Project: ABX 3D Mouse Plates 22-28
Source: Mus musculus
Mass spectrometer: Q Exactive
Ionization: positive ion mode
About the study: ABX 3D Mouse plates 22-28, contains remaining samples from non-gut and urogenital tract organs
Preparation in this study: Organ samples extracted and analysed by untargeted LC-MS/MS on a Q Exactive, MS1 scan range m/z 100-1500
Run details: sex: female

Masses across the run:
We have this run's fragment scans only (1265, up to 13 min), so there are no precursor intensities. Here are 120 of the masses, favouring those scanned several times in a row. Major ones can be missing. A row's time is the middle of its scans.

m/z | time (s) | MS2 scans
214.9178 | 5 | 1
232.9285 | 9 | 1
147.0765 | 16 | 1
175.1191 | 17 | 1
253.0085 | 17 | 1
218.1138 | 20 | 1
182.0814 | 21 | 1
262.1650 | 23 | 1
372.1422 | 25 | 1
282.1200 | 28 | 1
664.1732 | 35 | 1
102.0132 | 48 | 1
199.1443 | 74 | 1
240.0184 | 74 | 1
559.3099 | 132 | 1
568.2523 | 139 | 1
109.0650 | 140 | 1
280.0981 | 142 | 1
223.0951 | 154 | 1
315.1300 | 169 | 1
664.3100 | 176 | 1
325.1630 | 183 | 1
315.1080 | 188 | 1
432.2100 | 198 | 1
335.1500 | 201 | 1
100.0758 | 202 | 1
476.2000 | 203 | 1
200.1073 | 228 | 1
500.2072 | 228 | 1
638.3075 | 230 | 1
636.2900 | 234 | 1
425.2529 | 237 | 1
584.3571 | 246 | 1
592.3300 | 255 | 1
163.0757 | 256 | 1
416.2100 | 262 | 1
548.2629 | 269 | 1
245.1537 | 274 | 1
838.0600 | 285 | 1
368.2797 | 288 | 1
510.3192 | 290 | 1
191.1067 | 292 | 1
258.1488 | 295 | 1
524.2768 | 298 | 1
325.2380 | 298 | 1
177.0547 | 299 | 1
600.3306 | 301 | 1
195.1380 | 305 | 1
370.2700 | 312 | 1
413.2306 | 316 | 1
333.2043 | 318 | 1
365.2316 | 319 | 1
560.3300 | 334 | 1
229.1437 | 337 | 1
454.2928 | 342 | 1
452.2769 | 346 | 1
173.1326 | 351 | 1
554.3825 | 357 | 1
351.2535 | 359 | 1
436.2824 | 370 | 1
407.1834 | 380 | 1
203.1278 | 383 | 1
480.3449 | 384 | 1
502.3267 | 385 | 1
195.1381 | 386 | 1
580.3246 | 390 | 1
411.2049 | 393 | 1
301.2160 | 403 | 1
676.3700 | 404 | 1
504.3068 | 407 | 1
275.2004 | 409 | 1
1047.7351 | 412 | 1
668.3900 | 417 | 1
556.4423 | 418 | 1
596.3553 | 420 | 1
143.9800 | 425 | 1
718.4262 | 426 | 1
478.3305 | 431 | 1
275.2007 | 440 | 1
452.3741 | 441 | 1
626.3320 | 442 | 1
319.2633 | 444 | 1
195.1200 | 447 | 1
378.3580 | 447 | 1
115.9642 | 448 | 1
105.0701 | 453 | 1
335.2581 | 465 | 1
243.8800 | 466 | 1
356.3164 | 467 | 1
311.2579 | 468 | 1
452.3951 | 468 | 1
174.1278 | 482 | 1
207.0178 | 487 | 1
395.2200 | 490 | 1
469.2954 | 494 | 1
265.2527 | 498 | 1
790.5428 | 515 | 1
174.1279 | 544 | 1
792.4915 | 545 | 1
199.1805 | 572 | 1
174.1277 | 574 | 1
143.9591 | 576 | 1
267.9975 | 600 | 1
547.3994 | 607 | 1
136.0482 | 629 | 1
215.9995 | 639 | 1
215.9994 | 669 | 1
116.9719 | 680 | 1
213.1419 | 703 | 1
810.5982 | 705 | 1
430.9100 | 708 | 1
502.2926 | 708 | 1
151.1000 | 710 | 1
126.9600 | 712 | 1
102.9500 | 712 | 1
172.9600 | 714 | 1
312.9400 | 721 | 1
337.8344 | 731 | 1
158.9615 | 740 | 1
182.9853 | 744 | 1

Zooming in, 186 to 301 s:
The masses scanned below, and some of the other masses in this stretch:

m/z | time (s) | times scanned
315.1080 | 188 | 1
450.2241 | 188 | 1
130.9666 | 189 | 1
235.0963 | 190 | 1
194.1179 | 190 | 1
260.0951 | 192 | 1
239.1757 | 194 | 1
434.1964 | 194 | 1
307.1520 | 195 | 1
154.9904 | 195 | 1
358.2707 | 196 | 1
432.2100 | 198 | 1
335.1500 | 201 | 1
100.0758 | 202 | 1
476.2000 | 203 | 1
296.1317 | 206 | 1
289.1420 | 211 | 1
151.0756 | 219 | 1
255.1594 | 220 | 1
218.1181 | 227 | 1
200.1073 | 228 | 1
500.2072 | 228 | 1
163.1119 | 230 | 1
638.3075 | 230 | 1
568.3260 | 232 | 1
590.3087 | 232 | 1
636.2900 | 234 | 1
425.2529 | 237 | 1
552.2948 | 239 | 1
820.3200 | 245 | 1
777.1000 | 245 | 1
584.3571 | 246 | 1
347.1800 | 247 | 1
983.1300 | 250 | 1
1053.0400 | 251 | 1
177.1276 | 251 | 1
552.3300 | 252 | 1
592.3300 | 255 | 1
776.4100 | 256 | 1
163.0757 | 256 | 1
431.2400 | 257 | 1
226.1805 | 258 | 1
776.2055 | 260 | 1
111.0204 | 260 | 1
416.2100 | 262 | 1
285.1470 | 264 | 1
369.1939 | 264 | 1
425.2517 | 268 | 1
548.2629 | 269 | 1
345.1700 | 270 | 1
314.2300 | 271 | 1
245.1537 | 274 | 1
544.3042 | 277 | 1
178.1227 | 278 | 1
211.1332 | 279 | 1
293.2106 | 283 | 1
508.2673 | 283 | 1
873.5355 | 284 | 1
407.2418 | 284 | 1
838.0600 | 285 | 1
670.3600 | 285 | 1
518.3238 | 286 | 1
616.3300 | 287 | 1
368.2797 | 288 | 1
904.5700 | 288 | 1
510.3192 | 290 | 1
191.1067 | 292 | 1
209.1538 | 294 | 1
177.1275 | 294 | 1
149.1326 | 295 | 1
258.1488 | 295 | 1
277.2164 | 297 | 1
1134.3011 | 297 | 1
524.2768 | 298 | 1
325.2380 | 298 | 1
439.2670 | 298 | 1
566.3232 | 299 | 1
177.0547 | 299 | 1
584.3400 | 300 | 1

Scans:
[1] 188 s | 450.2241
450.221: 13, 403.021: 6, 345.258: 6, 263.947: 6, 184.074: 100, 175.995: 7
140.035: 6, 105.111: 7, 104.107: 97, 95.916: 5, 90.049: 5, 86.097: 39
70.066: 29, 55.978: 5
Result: Tentative composition C20H37NO8P+. This scan alone may not settle the call. Confidence 0.60.
Annotated peaks:
  70.066 = C4H8N+
  86.097 = C5H12N+
  104.107 = C5H14NO+
  140.035 = C6H6NO3+
  184.074 = C5H15NO4P+

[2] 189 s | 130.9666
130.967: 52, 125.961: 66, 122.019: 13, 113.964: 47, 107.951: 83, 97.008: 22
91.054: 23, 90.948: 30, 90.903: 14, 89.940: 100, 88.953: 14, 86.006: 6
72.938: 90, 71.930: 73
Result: Probably not a sample metabolite as such: iron adduct ion, FeC2H5NO2+. Confidence 0.97.

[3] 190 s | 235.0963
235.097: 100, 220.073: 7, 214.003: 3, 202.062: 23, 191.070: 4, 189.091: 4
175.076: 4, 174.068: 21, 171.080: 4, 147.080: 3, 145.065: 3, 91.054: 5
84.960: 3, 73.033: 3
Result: C13H15O4+; most likely C13H14O4 as [M+H]+. No structure assigned. Confidence 0.92.
Annotated peaks:
  91.054 = C7H7+
  145.065 = C10H9O+
  147.080 = C10H11O+
  171.080 = C12H11O+
  174.068 = C11H10O2+•
  175.076 = C11H11O2+
  189.091 = C12H13O2+
  191.070 = C11H11O3+
  202.062 = C12H10O3+•
  220.073 = C12H12O4+•
  235.097 = precursor

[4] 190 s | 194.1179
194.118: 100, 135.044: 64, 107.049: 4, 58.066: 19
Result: Tentatively (4-carboxyphenyl)methyl-trimethylazanium, C[N+](C)(C)Cc1ccc(C(=O)O)cc1 (C11H16NO2, [M]+). Confidence 0.57.
Candidates for C11H16NO2 [M]+, with the chance of each:
  (4-carboxyphenyl)methyl-trimethylazanium, C[N+](C)(C)Cc1ccc(C(=O)O)cc1, p=57%
  (3-carboxyphenyl)methyl-trimethylazanium, C[N+](C)(C)Cc1cccc(C(=O)O)c1, p=6%
  something else, p=37%
Annotated peaks:
  58.066 = C3H8N+
  107.049 = C7H7O+
  135.044 = C8H7O2+
  194.118 = precursor

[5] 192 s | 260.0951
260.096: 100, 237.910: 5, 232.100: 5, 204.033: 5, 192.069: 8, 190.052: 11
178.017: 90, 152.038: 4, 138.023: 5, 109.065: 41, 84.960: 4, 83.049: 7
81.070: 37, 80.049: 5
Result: Fragments with one fitting formula: 109.065 C7H9O+, 83.049 C5H7O+, 81.070 C6H9+, 80.049 C5H6N+. Formula candidates: C11H18NO4S+ 0.49.

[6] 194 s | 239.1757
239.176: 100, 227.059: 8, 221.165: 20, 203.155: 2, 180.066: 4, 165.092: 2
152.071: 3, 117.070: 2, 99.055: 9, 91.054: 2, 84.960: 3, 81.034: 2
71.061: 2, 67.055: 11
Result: Tentative composition C13H23N2O2+. Confidence 0.85.
Annotated peaks:
  67.055 = C5H7+
  71.061 = C3H7N2+
  81.034 = C5H5O+
  91.054 = C7H7+
  99.055 = C4H7N2O+
  117.070 = C9H9+
  152.071 = C8H10NO2+
  165.092 = C10H13O2+
  203.155 = C13H19N2+
  221.165 = C13H21N2O+
  239.176 = precursor

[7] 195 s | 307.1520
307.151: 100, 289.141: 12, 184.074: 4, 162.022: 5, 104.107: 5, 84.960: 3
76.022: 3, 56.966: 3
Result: Composition C15H24NaO5+; not identified further. This scan alone may not settle the call.

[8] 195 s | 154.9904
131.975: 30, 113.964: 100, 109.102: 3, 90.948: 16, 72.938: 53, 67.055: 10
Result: Reads as inorganic or metal-containing ion. Confidence 0.80.

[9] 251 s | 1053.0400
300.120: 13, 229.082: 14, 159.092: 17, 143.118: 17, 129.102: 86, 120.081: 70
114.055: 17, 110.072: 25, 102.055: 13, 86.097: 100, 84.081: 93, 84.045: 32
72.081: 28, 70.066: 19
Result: Fragments with one fitting formula: 159.092 C10H11N2+, 143.118 C7H15N2O+, 129.102 C6H13N2O+, 120.081 C8H10N+, 114.055 C5H8NO2+, 110.072 C5H8N3+, 102.055 C4H8NO2+, 86.097 C5H12N+, 84.081 C5H10N+, 84.045 C4H6NO+, 72.081 C4H10N+, 70.066 C4H8N+.

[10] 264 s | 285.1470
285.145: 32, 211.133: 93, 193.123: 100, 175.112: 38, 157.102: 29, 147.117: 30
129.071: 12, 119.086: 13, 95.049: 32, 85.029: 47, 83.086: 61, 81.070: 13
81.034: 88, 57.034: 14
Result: Fragments with one fitting formula: 157.102 C12H13+, 147.117 C11H15+, 129.071 C10H9+, 119.086 C9H11+, 95.049 C6H7O+, 85.029 C4H5O2+, 83.086 C6H11+, 81.070 C6H9+, 81.034 C5H5O+, 57.034 C3H5O+.

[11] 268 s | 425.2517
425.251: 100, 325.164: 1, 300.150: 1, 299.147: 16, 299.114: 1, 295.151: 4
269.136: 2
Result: C21H38NaO7+; most likely C21H38O7 as [M+Na]+. No structure assigned. Confidence 0.97.
Annotated peaks:
  269.136 = C12H22NaO5+
  295.151 = C14H24NaO5+
  299.147 = C13H24NaO6+
  325.164 = C15H26NaO6+
  425.251 = precursor

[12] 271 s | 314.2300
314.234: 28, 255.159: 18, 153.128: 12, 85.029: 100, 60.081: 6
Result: Fragments with one fitting formula: 85.029 C4H5O2+, 60.081 C3H10N+.

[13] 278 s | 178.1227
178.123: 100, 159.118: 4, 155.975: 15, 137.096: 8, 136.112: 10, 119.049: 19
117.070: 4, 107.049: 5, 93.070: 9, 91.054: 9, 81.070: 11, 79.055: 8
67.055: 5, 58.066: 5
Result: Composition C11H16NO+; not identified further. Confidence 1.00.
Candidates for C11H16NO [M]+, with the chance of each:
  (2-formylphenyl)methyl-trimethylazanium, C[N+](C)(C)Cc1ccccc1C=O, p=28%
  (3-formylphenyl)methyl-trimethylazanium, C[N+](C)(C)Cc1cccc(C=O)c1, p=5%
  something else, p=67%
Annotated peaks:
  58.066 = C3H8N+
  67.055 = C5H7+
  79.055 = C6H7+
  81.070 = C6H9+
  91.054 = C7H7+
  93.070 = C7H9+
  107.049 = C7H7O+
  117.070 = C9H9+
  119.049 = C8H7O+
  136.112 = C9H14N+
  137.096 = C9H13O+
  178.123 = precursor

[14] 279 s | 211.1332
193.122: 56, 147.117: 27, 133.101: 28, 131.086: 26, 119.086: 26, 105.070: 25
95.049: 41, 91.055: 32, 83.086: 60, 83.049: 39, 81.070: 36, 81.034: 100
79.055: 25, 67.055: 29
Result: Composition C12H19O3+; not identified further. Confidence 1.00.
Annotated peaks:
  67.055 = C5H7+
  79.055 = C6H7+
  81.034 = C5H5O+
  81.070 = C6H9+
  83.049 = C5H7O+
  83.086 = C6H11+
  91.055 = C7H7+
  95.049 = C6H7O+
  105.070 = C8H9+
  119.086 = C9H11+
  131.086 = C10H11+
  133.101 = C10H13+
  147.117 = C11H15+
  193.122 = C12H17O2+

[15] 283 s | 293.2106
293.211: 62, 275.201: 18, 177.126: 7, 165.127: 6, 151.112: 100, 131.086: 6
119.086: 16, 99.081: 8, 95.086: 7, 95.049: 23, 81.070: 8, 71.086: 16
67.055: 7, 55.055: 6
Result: Composition C18H29O3+; not identified further. Confidence 1.00.
Annotated peaks:
  55.055 = C4H7+
  67.055 = C5H7+
  71.086 = C5H11+
  81.070 = C6H9+
  95.049 = C6H7O+
  95.086 = C7H11+
  99.081 = C6H11O+
  119.086 = C9H11+
  131.086 = C10H11+
  151.112 = C10H15O+
  165.127 = C11H17O+
  275.201 = C18H27O2+
  293.211 = precursor

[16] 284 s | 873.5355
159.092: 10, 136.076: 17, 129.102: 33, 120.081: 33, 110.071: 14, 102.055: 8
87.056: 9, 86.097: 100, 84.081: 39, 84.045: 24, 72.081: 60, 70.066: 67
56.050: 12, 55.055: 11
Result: Fragments with one fitting formula: 159.092 C10H11N2+, 136.076 C8H10NO+, 129.102 C6H13N2O+, 120.081 C8H10N+, 110.071 C5H8N3+, 102.055 C4H8NO2+, 87.056 C3H7N2O+, 86.097 C5H12N+, 84.081 C5H10N+, 84.045 C4H6NO+, 72.081 C4H10N+, 70.066 C4H8N+, 56.050 C3H6N+, 55.055 C4H7+.

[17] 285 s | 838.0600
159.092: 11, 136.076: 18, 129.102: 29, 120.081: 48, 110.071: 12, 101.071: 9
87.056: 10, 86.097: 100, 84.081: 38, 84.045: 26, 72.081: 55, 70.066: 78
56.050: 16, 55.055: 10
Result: Fragments with one fitting formula: 159.092 C10H11N2+, 136.076 C8H10NO+, 129.102 C6H13N2O+, 120.081 C8H10N+, 110.071 C5H8N3+, 101.071 C4H9N2O+, 87.056 C3H7N2O+, 86.097 C5H12N+, 84.081 C5H10N+, 84.045 C4H6NO+, 72.081 C4H10N+, 70.066 C4H8N+, 56.050 C3H6N+, 55.055 C4H7+.

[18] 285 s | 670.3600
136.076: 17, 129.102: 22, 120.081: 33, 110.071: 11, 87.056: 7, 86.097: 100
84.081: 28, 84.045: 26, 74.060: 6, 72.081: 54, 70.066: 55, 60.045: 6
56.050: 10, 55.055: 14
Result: Fragments with one fitting formula: 136.076 C8H10NO+, 129.102 C6H13N2O+, 120.081 C8H10N+, 110.071 C5H8N3+, 87.056 C3H7N2O+, 86.097 C5H12N+, 84.081 C5H10N+, 84.045 C4H6NO+, 74.060 C3H8NO+, 72.081 C4H10N+, 70.066 C4H8N+, 60.045 C2H6NO+, 56.050 C3H6N+, 55.055 C4H7+.

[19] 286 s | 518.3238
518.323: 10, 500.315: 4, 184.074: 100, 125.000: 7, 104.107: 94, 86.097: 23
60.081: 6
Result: lysophosphatidylcholine; LPC 18:3; C26H48NO7P; [M+H]+. Double-bond position and branching are not determined.
Annotated peaks:
  60.081 = C3H10N+
  86.097 = C5H12N+
  104.107 = C5H14NO+
  125.000 = C2H6O4P+
  184.074 = C5H15NO4P+
  518.323 = precursor

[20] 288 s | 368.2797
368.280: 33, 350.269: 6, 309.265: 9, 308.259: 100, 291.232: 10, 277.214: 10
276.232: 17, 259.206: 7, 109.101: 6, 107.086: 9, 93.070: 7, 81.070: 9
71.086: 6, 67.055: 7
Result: Composition C21H38NO4+; not identified further. Confidence 1.00.
Annotated peaks:
  67.055 = C5H7+
  71.086 = C5H11+
  81.070 = C6H9+
  93.070 = C7H9+
  107.086 = C8H11+
  109.101 = C8H13+
  259.206 = C18H27O+
  276.232 = C18H30NO+
  291.232 = C19H31O2+
  308.259 = C19H34NO2+
  350.269 = C21H36NO3+
  368.280 = precursor

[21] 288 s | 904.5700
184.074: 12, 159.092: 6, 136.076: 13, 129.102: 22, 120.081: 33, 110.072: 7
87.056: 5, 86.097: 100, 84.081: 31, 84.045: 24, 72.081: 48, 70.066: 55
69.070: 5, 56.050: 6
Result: Fragments with one fitting formula: 159.092 C10H11N2+, 136.076 C8H10NO+, 129.102 C6H13N2O+, 120.081 C8H10N+, 110.072 C5H8N3+, 86.097 C5H12N+, 84.081 C5H10N+, 84.045 C4H6NO+, 72.081 C4H10N+, 70.066 C4H8N+, 69.070 C5H9+, 56.050 C3H6N+.

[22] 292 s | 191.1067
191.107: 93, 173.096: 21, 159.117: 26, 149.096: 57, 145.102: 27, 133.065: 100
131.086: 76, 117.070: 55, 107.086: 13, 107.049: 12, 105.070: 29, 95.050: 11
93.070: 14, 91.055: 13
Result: Composition C12H15O2+; not identified further. Confidence 1.00.
Candidates for C12H16O3 [M+H-H2O]+, with the chance of each:
  CC(=O)CCCC=CC1CC=CC(=O)O1 (in silico), p=4%
  1-[(2R,5S)-5-(furan-3-yl)-2-methyloxolan-2-yl]propan-2-one, CC(=O)CC1(C)CCC(c2ccoc2)O1, p=4%
  2-[4-oxo-5-[(Z)-pent-2-enyl]cyclopent-2-en-1-yl]acetic acid, CCC=CCC1C(=O)C=CC1CC(=O)O, p=4%
  something else, p=88%
Annotated peaks:
  91.055 = C7H7+
  93.070 = C7H9+
  95.050 = C6H7O+
  105.070 = C8H9+
  107.049 = C7H7O+
  107.086 = C8H11+
  117.070 = C9H9+
  131.086 = C10H11+
  133.065 = C9H9O+
  145.102 = C11H13+
  149.096 = C10H13O+
  173.096 = C12H13O+
  191.107 = precursor

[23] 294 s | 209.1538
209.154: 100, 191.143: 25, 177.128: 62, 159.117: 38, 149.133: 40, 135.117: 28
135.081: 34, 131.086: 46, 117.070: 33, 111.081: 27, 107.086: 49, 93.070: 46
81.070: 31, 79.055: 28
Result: Composition C13H21O2+; not identified further. Confidence 1.00.
Annotated peaks:
  79.055 = C6H7+
  81.070 = C6H9+
  93.070 = C7H9+
  107.086 = C8H11+
  111.081 = C7H11O+
  131.086 = C10H11+
  135.081 = C9H11O+
  135.117 = C10H15+
  149.133 = C11H17+
  159.117 = C12H15+
  177.128 = C12H17O+
  191.143 = C13H19O+
  209.154 = precursor

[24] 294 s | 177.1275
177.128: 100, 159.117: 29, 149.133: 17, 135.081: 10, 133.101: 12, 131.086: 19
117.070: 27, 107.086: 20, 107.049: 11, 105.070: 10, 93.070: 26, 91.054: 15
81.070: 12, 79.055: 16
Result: Composition C12H17O+; not identified further. Confidence 1.00.
Annotated peaks:
  79.055 = C6H7+
  81.070 = C6H9+
  91.054 = C7H7+
  93.070 = C7H9+
  105.070 = C8H9+
  107.049 = C7H7O+
  107.086 = C8H11+
  117.070 = C9H9+
  131.086 = C10H11+
  133.101 = C10H13+
  135.081 = C9H11O+
  149.133 = C11H17+
  159.117 = C12H15+
  177.128 = precursor

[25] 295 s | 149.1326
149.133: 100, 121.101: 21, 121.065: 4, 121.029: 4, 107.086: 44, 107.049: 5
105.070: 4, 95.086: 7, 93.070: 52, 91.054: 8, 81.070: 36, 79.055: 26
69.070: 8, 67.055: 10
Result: Composition C11H17+; not identified further. Confidence 1.00.
Annotated peaks:
  67.055 = C5H7+
  69.070 = C5H9+
  79.055 = C6H7+
  81.070 = C6H9+
  91.054 = C7H7+
  93.070 = C7H9+
  95.086 = C7H11+
  105.070 = C8H9+
  107.086 = C8H11+
  121.101 = C9H13+
  149.133 = precursor

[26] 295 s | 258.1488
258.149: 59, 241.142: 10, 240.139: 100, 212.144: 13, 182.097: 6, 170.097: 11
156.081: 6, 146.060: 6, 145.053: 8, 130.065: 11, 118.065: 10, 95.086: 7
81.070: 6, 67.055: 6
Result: C16H20NO2+; most likely C16H19NO2 as [M+H]+. No structure assigned. Confidence 0.82.
Annotated peaks:
  67.055 = C5H7+
  81.070 = C6H9+
  95.086 = C7H11+
  118.065 = C8H8N+
  130.065 = C9H8N+
  146.060 = C9H8NO+
  156.081 = C11H10N+
  170.097 = C12H12N+
  182.097 = C13H12N+
  212.144 = C15H18N+
  240.139 = C16H18NO+
  258.149 = precursor

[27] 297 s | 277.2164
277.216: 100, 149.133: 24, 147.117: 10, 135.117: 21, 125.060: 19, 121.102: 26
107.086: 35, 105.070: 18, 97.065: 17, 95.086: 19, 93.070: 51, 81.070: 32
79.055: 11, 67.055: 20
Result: Composition C18H29O2+; not identified further. Confidence 1.00.
Annotated peaks:
  67.055 = C5H7+
  79.055 = C6H7+
  81.070 = C6H9+
  93.070 = C7H9+
  95.086 = C7H11+
  97.065 = C6H9O+
  105.070 = C8H9+
  107.086 = C8H11+
  121.102 = C9H13+
  125.060 = C7H9O2+
  135.117 = C10H15+
  147.117 = C11H15+
  149.133 = C11H17+
  277.216 = precursor

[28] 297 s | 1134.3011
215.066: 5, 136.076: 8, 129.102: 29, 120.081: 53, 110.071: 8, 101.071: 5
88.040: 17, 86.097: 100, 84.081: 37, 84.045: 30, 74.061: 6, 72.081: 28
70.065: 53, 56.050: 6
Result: Fragments with one fitting formula: 136.076 C8H10NO+, 129.102 C6H13N2O+, 120.081 C8H10N+, 110.071 C5H8N3+, 88.040 C3H6NO2+, 86.097 C5H12N+, 84.081 C5H10N+, 84.045 C4H6NO+, 74.061 C3H8NO+, 72.081 C4H10N+, 70.065 C4H8N+, 56.050 C3H6N+.

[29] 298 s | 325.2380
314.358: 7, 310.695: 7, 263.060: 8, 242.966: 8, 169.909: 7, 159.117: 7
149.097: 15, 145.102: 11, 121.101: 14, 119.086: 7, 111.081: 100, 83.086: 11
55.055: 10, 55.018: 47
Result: Composition C19H33O4+; not identified further. Confidence 0.95.
Annotated peaks:
  55.018 = C3H3O+
  55.055 = C4H7+
  83.086 = C6H11+
  111.081 = C7H11O+
  119.086 = C9H11+
  121.101 = C9H13+
  145.102 = C11H13+
  149.097 = C10H13O+
  159.117 = C12H15+

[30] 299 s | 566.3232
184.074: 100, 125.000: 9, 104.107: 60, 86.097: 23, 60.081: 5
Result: Composition C28H50NNaO7P+; not identified further. Confidence 0.98. Class: Glycerophospholipids.
Annotated peaks:
  60.081 = C3H10N+
  86.097 = C5H12N+
  104.107 = C5H14NO+

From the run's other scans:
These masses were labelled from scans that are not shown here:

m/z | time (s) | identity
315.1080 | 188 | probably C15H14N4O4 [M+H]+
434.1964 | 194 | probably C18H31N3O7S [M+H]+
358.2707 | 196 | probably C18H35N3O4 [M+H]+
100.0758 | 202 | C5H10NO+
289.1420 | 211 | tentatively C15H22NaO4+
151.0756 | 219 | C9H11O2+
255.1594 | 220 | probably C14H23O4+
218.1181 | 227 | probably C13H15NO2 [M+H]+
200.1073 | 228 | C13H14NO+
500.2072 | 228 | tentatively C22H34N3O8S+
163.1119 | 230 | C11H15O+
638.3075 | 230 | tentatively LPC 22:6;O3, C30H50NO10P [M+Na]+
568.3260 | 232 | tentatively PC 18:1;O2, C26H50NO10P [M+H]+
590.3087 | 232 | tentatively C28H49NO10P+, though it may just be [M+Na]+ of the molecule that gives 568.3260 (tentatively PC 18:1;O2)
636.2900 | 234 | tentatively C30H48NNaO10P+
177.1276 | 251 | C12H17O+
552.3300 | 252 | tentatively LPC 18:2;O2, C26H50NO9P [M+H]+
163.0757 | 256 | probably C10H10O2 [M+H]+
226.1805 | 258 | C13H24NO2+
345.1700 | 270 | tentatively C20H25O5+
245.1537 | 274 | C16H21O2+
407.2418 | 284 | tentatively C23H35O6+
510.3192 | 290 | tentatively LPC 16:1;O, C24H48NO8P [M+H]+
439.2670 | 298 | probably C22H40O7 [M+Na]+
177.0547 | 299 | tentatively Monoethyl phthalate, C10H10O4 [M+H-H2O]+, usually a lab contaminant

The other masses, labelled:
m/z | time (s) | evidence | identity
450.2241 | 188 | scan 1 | tentatively C20H37NO8P+
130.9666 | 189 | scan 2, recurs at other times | probably an iron adduct ion (perhaps background, or a peak's tail)
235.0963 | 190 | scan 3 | probably C13H14O4 [M+H]+
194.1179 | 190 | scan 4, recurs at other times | tentatively (4-carboxyphenyl)methyl-trimethylazanium, C11H16NO2 [M]+, usually a lab contaminant (perhaps background, or a peak's tail)
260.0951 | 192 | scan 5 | not assigned
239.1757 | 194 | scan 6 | tentatively C13H23N2O2+
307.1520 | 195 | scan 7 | probably C15H24NaO5+
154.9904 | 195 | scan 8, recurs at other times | probably an inorganic or metal-containing ion (perhaps background, or a peak's tail)
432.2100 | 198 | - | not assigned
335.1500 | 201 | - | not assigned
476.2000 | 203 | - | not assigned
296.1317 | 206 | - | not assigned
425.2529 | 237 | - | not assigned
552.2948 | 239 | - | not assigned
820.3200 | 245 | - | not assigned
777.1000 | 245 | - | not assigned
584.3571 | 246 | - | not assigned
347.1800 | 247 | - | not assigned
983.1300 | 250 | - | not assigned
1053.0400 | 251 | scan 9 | not assigned
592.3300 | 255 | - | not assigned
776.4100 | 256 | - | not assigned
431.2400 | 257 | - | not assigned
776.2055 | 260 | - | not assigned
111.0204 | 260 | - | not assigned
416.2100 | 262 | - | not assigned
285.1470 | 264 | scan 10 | not assigned
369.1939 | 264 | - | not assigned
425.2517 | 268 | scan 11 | probably C21H38O7 [M+Na]+
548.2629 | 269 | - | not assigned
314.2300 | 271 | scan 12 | not assigned
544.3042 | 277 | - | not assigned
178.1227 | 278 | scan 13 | C11H16NO+
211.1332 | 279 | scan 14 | C12H19O3+
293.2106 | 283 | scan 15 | C18H29O3+
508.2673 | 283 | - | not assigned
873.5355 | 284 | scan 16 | not assigned
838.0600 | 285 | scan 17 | not assigned
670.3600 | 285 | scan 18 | not assigned
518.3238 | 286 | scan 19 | LPC 18:3, C26H48NO7P [M+H]+
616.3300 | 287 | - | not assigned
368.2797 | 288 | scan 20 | C21H38NO4+
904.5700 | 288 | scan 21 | not assigned
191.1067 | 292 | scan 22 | C12H15O2+
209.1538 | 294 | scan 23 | C13H21O2+
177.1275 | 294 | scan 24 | C12H17O+
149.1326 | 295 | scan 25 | C11H17+
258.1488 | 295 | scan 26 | probably C16H19NO2 [M+H]+
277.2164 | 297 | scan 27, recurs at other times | C18H29O2+ (perhaps background, or a peak's tail)
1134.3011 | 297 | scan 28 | not assigned
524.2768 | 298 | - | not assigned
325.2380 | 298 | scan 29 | C19H33O4+
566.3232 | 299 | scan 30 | C28H50NNaO7P+
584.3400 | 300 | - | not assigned